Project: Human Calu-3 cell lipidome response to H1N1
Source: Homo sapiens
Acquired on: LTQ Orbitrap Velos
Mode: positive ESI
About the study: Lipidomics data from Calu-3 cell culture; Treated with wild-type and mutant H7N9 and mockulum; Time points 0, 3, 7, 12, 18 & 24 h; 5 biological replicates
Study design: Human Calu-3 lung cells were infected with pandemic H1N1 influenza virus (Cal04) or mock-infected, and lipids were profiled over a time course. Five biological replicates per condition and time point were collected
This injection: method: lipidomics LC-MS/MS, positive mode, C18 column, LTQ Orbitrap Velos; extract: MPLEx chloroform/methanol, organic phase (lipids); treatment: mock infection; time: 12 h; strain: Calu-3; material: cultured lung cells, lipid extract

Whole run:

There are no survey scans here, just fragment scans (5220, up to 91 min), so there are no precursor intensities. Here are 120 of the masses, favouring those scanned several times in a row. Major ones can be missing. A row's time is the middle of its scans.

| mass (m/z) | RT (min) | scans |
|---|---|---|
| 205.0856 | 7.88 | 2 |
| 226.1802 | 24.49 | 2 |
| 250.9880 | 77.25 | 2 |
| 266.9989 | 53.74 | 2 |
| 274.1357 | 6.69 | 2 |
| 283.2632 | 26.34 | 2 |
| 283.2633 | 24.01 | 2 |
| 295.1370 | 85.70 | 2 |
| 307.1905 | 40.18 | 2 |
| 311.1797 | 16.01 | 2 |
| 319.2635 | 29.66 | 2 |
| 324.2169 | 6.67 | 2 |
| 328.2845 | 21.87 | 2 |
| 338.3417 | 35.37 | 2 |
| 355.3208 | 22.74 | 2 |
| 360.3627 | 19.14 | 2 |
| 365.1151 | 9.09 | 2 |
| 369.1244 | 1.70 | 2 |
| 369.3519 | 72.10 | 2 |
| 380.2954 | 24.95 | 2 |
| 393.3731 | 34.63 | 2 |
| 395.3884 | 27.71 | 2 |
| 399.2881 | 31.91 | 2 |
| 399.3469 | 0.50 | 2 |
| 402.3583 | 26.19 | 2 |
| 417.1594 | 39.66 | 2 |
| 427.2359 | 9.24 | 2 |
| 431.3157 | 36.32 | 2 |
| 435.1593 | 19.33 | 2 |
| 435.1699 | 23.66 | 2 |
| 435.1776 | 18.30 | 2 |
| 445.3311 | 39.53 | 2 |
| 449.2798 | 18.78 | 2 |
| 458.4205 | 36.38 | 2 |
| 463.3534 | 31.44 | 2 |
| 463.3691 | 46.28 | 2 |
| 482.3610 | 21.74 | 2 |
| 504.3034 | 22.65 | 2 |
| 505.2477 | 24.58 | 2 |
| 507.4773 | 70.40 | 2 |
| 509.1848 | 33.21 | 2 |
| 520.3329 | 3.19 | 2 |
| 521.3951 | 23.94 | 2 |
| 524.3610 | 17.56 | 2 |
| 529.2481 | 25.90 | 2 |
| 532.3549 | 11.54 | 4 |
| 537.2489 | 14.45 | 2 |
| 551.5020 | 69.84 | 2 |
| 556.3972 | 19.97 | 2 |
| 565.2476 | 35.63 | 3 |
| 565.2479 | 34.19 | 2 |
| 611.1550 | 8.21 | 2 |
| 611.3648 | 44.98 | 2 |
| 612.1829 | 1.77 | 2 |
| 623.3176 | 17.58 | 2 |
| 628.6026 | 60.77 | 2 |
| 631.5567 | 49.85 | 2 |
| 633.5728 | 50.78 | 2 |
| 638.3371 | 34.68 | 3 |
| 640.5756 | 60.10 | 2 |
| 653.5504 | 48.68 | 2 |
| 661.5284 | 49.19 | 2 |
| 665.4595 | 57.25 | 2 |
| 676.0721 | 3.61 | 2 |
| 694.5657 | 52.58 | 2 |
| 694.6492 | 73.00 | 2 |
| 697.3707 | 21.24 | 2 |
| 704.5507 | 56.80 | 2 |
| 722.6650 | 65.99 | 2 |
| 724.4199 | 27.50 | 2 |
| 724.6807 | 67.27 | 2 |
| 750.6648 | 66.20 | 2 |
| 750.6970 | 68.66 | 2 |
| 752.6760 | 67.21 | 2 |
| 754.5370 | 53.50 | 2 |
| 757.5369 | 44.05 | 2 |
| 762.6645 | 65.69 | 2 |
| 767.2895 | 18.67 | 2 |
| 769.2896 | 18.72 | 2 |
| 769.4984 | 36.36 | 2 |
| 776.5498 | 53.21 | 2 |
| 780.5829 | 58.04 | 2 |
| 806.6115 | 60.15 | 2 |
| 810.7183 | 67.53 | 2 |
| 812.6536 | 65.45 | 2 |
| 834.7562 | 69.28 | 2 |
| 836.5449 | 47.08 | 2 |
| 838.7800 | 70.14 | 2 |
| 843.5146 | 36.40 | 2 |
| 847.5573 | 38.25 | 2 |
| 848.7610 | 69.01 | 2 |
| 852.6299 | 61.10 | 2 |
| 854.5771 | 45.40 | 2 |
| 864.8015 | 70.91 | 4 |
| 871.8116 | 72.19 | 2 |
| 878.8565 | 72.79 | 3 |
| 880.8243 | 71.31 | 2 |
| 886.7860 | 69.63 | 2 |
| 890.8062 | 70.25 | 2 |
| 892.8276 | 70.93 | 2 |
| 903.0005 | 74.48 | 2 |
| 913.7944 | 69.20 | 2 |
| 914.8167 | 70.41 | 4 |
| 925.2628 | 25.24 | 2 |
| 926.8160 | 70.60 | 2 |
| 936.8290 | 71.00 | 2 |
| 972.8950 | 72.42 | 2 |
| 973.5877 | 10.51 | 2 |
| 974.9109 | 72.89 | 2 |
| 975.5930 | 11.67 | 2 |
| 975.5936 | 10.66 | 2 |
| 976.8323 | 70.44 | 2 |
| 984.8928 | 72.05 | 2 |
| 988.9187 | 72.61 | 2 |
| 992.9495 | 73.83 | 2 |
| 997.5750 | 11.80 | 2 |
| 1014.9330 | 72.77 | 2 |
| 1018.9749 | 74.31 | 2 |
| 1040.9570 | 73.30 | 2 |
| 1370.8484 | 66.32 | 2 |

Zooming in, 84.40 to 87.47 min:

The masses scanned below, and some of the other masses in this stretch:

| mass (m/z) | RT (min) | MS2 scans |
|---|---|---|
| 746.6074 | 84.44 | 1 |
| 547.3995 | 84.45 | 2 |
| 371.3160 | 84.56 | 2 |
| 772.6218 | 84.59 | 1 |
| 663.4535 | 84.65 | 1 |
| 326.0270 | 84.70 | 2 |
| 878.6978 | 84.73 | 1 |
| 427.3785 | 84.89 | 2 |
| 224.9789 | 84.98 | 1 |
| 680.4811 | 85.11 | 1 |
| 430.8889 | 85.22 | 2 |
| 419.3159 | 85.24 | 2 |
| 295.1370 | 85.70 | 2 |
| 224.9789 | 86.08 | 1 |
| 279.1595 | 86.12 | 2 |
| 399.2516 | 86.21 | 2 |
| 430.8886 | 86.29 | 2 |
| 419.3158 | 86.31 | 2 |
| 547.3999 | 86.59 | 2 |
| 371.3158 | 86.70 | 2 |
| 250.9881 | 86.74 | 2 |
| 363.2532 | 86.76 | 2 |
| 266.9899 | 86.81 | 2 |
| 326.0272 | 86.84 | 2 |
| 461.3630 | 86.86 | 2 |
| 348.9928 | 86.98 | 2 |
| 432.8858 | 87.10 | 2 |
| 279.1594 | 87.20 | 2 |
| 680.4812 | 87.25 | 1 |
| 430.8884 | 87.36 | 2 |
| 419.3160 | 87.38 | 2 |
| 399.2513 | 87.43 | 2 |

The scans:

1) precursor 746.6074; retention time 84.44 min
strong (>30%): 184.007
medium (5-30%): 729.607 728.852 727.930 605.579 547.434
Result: Best ion formula, uncertain: C42H85NO7P+. This scan alone may not settle the call.

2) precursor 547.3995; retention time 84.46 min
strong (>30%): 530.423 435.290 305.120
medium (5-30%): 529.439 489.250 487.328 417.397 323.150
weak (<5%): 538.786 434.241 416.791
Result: The ion is C33H55O6+. This scan alone may not settle the call. Some main peaks are unassigned, so the spectrum may be mixed.

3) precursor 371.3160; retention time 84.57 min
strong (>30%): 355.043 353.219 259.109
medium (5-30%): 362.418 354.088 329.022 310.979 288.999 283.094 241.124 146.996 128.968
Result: The ion is C22H43O4+. This scan alone may not settle the call. Some main peaks are unassigned, so the spectrum may be mixed.

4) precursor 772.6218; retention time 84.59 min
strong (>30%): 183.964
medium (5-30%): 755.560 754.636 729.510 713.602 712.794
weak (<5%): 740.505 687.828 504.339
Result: Likely the lipid PC O-36:2 (C44H86NO7P, [M+H]+).
Peak assignments:
  183.964 = C2H3NO7P+

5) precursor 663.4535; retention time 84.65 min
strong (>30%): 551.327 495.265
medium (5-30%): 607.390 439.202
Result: Likely Tris(2,4-di-tert-butylphenyl)phosphate, CC(C)(C)c1ccc(OP(=O)(Oc2ccc(C(C)(C)C)cc2C(C)(C)C)Oc2ccc(C(C)(C)C)cc2C(C)(C)C)c(C(C)(C)C)c1 (C42H63O4P, [M+H]+). Class: Organic phosphoric acids and derivatives.
Peak assignments:
  439.202 = C26H32O4P+
  495.265 = C30H40O4P+
  551.327 = C34H48O4P+
  607.390 = C38H56O4P+ loss of C4H8
Ranked candidates for C42H63O4P [M+H]+:
  Tris(2,4-di-tert-butylphenyl)phosphate, CC(C)(C)c1ccc(OP(=O)(Oc2ccc(C(C)(C)C)cc2C(C)(C)C)Oc2ccc(C(C)(C)C)cc2C(C)(C)C)c(C(C)(C)C)c1: 0.80
  tris(3,5-ditert-butylphenyl) phosphate, CC(C)(C)c1cc(OP(=O)(Oc2cc(C(C)(C)C)cc(C(C)(C)C)c2)Oc2cc(C(C)(C)C)cc(C(C)(C)C)c2)cc(C(C)(C)C)c1: 0.04
  not listed: 0.16

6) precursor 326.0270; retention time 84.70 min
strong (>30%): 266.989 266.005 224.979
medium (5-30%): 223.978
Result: Reads as inorganic or metal-containing ion. This scan alone may not settle the call.

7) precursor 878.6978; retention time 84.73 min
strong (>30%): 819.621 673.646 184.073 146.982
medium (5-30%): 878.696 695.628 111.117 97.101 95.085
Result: Losses from the precursor: C3H9N to 819.621. Low-mass fragments fit 111.117 C8H15+, 97.101 C7H13+, 95.085 C7H11+.

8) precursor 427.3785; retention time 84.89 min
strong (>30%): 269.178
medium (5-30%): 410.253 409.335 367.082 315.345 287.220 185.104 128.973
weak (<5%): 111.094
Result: Best ion formula, uncertain: C26H51O4+. Some main peaks are unassigned, so the spectrum may be mixed.

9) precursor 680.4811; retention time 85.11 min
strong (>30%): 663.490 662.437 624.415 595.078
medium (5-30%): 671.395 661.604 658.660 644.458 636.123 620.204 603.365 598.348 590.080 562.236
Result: Best ion formula, uncertain: C42H67NO4P+. Another ion of the same compound would help confirm this.

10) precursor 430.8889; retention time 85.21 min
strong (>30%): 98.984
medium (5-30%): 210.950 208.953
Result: Reads as inorganic or metal-containing ion.

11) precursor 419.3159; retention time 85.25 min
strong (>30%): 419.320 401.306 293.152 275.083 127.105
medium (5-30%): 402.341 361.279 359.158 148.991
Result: Best ion formula, uncertain: C26H43O4+. Some main peaks are unassigned, so the spectrum may be mixed.

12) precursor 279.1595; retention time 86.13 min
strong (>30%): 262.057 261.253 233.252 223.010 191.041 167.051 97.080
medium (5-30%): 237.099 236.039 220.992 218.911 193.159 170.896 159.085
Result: The ion is C16H23O4+. This scan alone may not settle the call.

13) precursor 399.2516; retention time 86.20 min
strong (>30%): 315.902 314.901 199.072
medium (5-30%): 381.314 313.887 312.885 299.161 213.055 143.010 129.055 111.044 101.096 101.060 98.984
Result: [M+H]+ of C18H39O7P; probably Tri(butoxyethyl)phosphate, CCCCOCCOP(=O)(OCCOCCCC)OCCOCCCC or a near isomer.
Peak assignments:
  98.984 = H4O4P+
  101.060 = C5H9O2+
  101.096 = C6H13O+
  111.044 = C6H7O2+
  129.055 = C6H9O3+
  143.010 = C2H8O5P+
  199.072 = C6H16O5P+
  299.161 = C12H28O6P+
Ranked candidates for C18H39O7P [M+H]+:
  Tri(butoxyethyl)phosphate, CCCCOCCOP(=O)(OCCOCCCC)OCCOCCCC: 0.35
  tris[2-(2-methylpropoxy)ethyl] phosphate, CC(C)COCCOP(=O)(OCCOCC(C)C)OCCOCC(C)C: 0.04
  tris[1-(2-methylpropoxy)ethyl] phosphate, CC(C)COC(C)OP(=O)(OC(C)OCC(C)C)OC(C)OCC(C)C: 0.03
  not listed: 0.58

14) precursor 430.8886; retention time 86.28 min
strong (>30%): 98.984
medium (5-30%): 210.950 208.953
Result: Reads as inorganic or metal-containing ion.

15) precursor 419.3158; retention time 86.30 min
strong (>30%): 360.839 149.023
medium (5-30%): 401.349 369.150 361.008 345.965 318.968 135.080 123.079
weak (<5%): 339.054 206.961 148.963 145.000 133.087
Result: Likely formula C26H42O4 ([M+H]+, ion C26H43O4+). Class: Benzene and substituted derivatives. This scan alone may not settle the call.
Peak assignments:
  135.080 = C9H11O+
  149.023 = C8H5O3+

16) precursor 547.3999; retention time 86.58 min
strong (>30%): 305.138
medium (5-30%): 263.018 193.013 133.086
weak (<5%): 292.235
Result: Likely formula C33H54O6 ([M+H]+, ion C33H55O6+). Class: Benzene and substituted derivatives.
Peak assignments:
  193.013 = C9H5O5+
  305.138 = C17H21O5+
Ranked candidates for C33H54O6 [M+H]+:
  Tris(2-ethylhexyl)trimellitate, CCCCC(CC)COC(=O)c1ccc(C(=O)OCC(CC)CCCC)c(C(=O)OCC(CC)CCCC)c1: 0.25
  trioctyl benzene-1,2,4-tricarboxylate, CCCCCCCCOC(=O)c1ccc(C(=O)OCCCCCCCC)c(C(=O)OCCCCCCCC)c1: 0.19
  tris(6-methylheptyl) benzene-1,2,4-tricarboxylate, CC(C)CCCCCOC(=O)c1ccc(C(=O)OCCCCCC(C)C)c(C(=O)OCCCCCC(C)C)c1: 0.05
  not listed: 0.51

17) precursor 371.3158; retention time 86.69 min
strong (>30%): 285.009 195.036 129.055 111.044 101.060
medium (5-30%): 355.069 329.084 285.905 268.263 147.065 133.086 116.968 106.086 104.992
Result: Tentatively Di(2-ethylhexyl) adipate, CCCCC(CC)COC(=O)CCCCC(=O)OCC(CC)CCCC (C22H42O4, [M+H]+). Class: Fatty Acyls.
Peak assignments:
  101.060 = C5H9O2+
  111.044 = C6H7O2+
  129.055 = C6H9O3+
  147.065 = C6H11O4+
Ranked candidates for C22H42O4 [M+H]+:
  Di(2-ethylhexyl) adipate, CCCCC(CC)COC(=O)CCCCC(=O)OCC(CC)CCCC: 0.66
  Dioctyl adipate, CCCCCCCCOC(=O)CCCCC(=O)OCCCCCCCC: 0.08
  6-hexadecoxy-6-oxohexanoic acid, CCCCCCCCCCCCCCCCOC(=O)CCCCC(=O)O: 0.03
  not listed: 0.23

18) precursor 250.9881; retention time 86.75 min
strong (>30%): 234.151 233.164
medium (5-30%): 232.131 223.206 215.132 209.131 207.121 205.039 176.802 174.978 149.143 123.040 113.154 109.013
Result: Reads as inorganic or metal-containing ion. This scan alone may not settle the call.

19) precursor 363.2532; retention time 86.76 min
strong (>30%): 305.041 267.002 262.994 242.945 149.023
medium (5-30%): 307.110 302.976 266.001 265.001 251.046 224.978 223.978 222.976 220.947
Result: Best ion formula, uncertain: C22H35O4+. Some main peaks are unassigned, so the spectrum may be mixed.

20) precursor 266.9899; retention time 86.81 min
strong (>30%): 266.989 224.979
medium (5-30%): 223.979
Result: Reads as inorganic or metal-containing ion.

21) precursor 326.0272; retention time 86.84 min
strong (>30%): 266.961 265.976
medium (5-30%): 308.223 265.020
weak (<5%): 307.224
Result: Reads as inorganic or metal-containing ion. This scan alone may not settle the call.

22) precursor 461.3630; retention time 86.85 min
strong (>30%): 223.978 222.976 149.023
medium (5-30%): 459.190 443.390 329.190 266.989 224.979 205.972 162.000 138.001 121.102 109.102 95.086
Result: Best ion formula, uncertain: C29H49O4+. This scan alone may not settle the call. Some main peaks are unassigned, so the spectrum may be mixed.

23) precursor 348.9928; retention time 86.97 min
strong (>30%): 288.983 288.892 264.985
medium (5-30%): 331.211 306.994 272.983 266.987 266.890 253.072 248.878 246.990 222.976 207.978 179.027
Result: Reads as inorganic or metal-containing ion.

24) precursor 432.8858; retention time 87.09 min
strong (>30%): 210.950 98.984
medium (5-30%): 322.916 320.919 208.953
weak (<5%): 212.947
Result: Reads as inorganic or metal-containing ion.

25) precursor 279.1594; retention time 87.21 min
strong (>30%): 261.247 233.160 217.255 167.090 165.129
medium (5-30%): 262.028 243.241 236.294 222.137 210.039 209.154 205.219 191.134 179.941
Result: The ion is C16H23O4+. This scan alone may not settle the call.

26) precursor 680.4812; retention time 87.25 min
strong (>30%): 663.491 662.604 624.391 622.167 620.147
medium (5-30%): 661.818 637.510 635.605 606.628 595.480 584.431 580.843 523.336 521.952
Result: Best ion formula, uncertain: C42H67NO4P+. Another ion of the same compound would help confirm this.

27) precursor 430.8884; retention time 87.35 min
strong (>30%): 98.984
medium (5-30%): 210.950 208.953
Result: Reads as inorganic or metal-containing ion.

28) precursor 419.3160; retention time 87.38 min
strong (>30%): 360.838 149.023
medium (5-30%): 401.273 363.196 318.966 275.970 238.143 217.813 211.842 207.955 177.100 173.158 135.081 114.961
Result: Likely formula C26H42O4 ([M+H]+, ion C26H43O4+). Class: Benzene and substituted derivatives. This scan alone may not settle the call.
Peak assignments:
  135.081 = C9H11O+
  149.023 = C8H5O3+

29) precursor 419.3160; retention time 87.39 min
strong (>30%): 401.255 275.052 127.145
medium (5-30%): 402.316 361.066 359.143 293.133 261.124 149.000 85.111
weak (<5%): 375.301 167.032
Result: Best ion formula, uncertain: C26H43O4+. This scan alone may not settle the call. Some main peaks are unassigned, so the spectrum may be mixed.

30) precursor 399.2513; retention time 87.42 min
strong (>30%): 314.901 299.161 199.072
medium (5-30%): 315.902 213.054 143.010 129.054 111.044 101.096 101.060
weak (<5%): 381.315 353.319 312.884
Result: [M+H]+ of C18H39O7P; probably Tri(butoxyethyl)phosphate, CCCCOCCOP(=O)(OCCOCCCC)OCCOCCCC or a near isomer. Class: Organic phosphoric acids and derivatives.
Peak assignments:
  101.060 = C5H9O2+
  101.096 = C6H13O+
  111.044 = C6H7O2+
  129.054 = C6H9O3+
  143.010 = C2H8O5P+
  199.072 = C6H16O5P+
  299.161 = C12H28O6P+
Ranked candidates for C18H39O7P [M+H]+:
  Tri(butoxyethyl)phosphate, CCCCOCCOP(=O)(OCCOCCCC)OCCOCCCC: 0.44
  not listed: 0.56

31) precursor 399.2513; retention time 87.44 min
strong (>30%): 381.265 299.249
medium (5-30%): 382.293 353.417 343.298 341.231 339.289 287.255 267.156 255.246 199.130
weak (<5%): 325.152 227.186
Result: The ion is C18H40O7P+. This scan alone may not settle the call. Some main peaks are unassigned, so the spectrum may be mixed.

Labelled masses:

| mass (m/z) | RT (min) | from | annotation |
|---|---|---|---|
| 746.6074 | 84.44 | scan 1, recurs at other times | tentatively C42H85NO7P+ (perhaps background, or a peak's tail) |
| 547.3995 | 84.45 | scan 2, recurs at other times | probably C33H55O6+ (the spectrum may be mixed) (perhaps background, or a peak's tail) |
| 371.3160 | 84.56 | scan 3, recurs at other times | probably C22H43O4+ (the spectrum may be mixed) (perhaps background, or a peak's tail) |
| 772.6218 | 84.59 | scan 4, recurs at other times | likely PC O-36:2, C44H86NO7P [M+H]+ (perhaps background, or a peak's tail) |
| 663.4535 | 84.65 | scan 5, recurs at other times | likely Tris(2,4-di-tert-butylphenyl)phosphate, C42H63O4P [M+H]+, usually a lab contaminant (perhaps background, or a peak's tail) |
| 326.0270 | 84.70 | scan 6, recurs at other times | probably an inorganic or metal-containing ion (perhaps background, or a peak's tail) |
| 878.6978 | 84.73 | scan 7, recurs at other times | unlabelled (perhaps background, or a peak's tail) |
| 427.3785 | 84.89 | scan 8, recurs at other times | tentatively C26H51O4+ (the spectrum may be mixed) (perhaps background, or a peak's tail) |
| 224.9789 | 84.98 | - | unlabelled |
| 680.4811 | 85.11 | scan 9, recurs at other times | tentatively C42H67NO4P+ (perhaps background, or a peak's tail) |
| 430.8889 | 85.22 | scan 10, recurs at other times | probably an inorganic or metal-containing ion (perhaps background, or a peak's tail) |
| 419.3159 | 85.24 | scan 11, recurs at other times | tentatively C26H43O4+ (the spectrum may be mixed) (perhaps background, or a peak's tail) |
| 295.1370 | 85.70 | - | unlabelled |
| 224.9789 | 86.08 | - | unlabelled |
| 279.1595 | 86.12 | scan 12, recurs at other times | probably C16H23O4+ (perhaps background, or a peak's tail) |
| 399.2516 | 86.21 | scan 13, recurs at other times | likely Tri(butoxyethyl)phosphate or an isomer, C18H39O7P [M+H]+, usually a lab contaminant (perhaps background, or a peak's tail) |
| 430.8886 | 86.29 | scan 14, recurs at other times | probably an inorganic or metal-containing ion (perhaps background, or a peak's tail) |
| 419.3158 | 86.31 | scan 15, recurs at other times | probably C26H42O4 [M+H]+ (perhaps background, or a peak's tail) |
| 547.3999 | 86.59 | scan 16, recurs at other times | probably C33H54O6 [M+H]+ (perhaps background, or a peak's tail) |
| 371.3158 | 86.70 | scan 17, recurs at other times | tentatively Di(2-ethylhexyl) adipate, C22H42O4 [M+H]+, usually a lab contaminant (perhaps background, or a peak's tail) |
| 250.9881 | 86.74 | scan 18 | probably an inorganic or metal-containing ion |
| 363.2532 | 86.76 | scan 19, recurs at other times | tentatively C22H35O4+ (the spectrum may be mixed) (perhaps background, or a peak's tail) |
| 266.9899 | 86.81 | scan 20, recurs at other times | probably an inorganic or metal-containing ion (perhaps background, or a peak's tail) |
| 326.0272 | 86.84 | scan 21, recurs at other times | probably an inorganic or metal-containing ion (perhaps background, or a peak's tail) |
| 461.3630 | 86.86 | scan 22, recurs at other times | tentatively C29H49O4+ (the spectrum may be mixed) (perhaps background, or a peak's tail) |
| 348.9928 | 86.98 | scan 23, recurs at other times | probably an inorganic or metal-containing ion (perhaps background, or a peak's tail) |
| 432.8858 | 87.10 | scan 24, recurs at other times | probably an inorganic or metal-containing ion (perhaps background, or a peak's tail) |
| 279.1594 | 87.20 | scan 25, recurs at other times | probably C16H23O4+ (perhaps background, or a peak's tail) |
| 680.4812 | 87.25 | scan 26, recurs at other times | tentatively C42H67NO4P+ (perhaps background, or a peak's tail) |
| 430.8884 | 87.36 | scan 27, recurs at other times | probably an inorganic or metal-containing ion (perhaps background, or a peak's tail) |
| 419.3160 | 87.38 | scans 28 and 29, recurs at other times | probably C26H42O4 [M+H]+ (perhaps background, or a peak's tail) |
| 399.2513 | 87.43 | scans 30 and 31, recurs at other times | likely Tri(butoxyethyl)phosphate or an isomer, C18H39O7P [M+H]+, usually a lab contaminant (perhaps background, or a peak's tail) |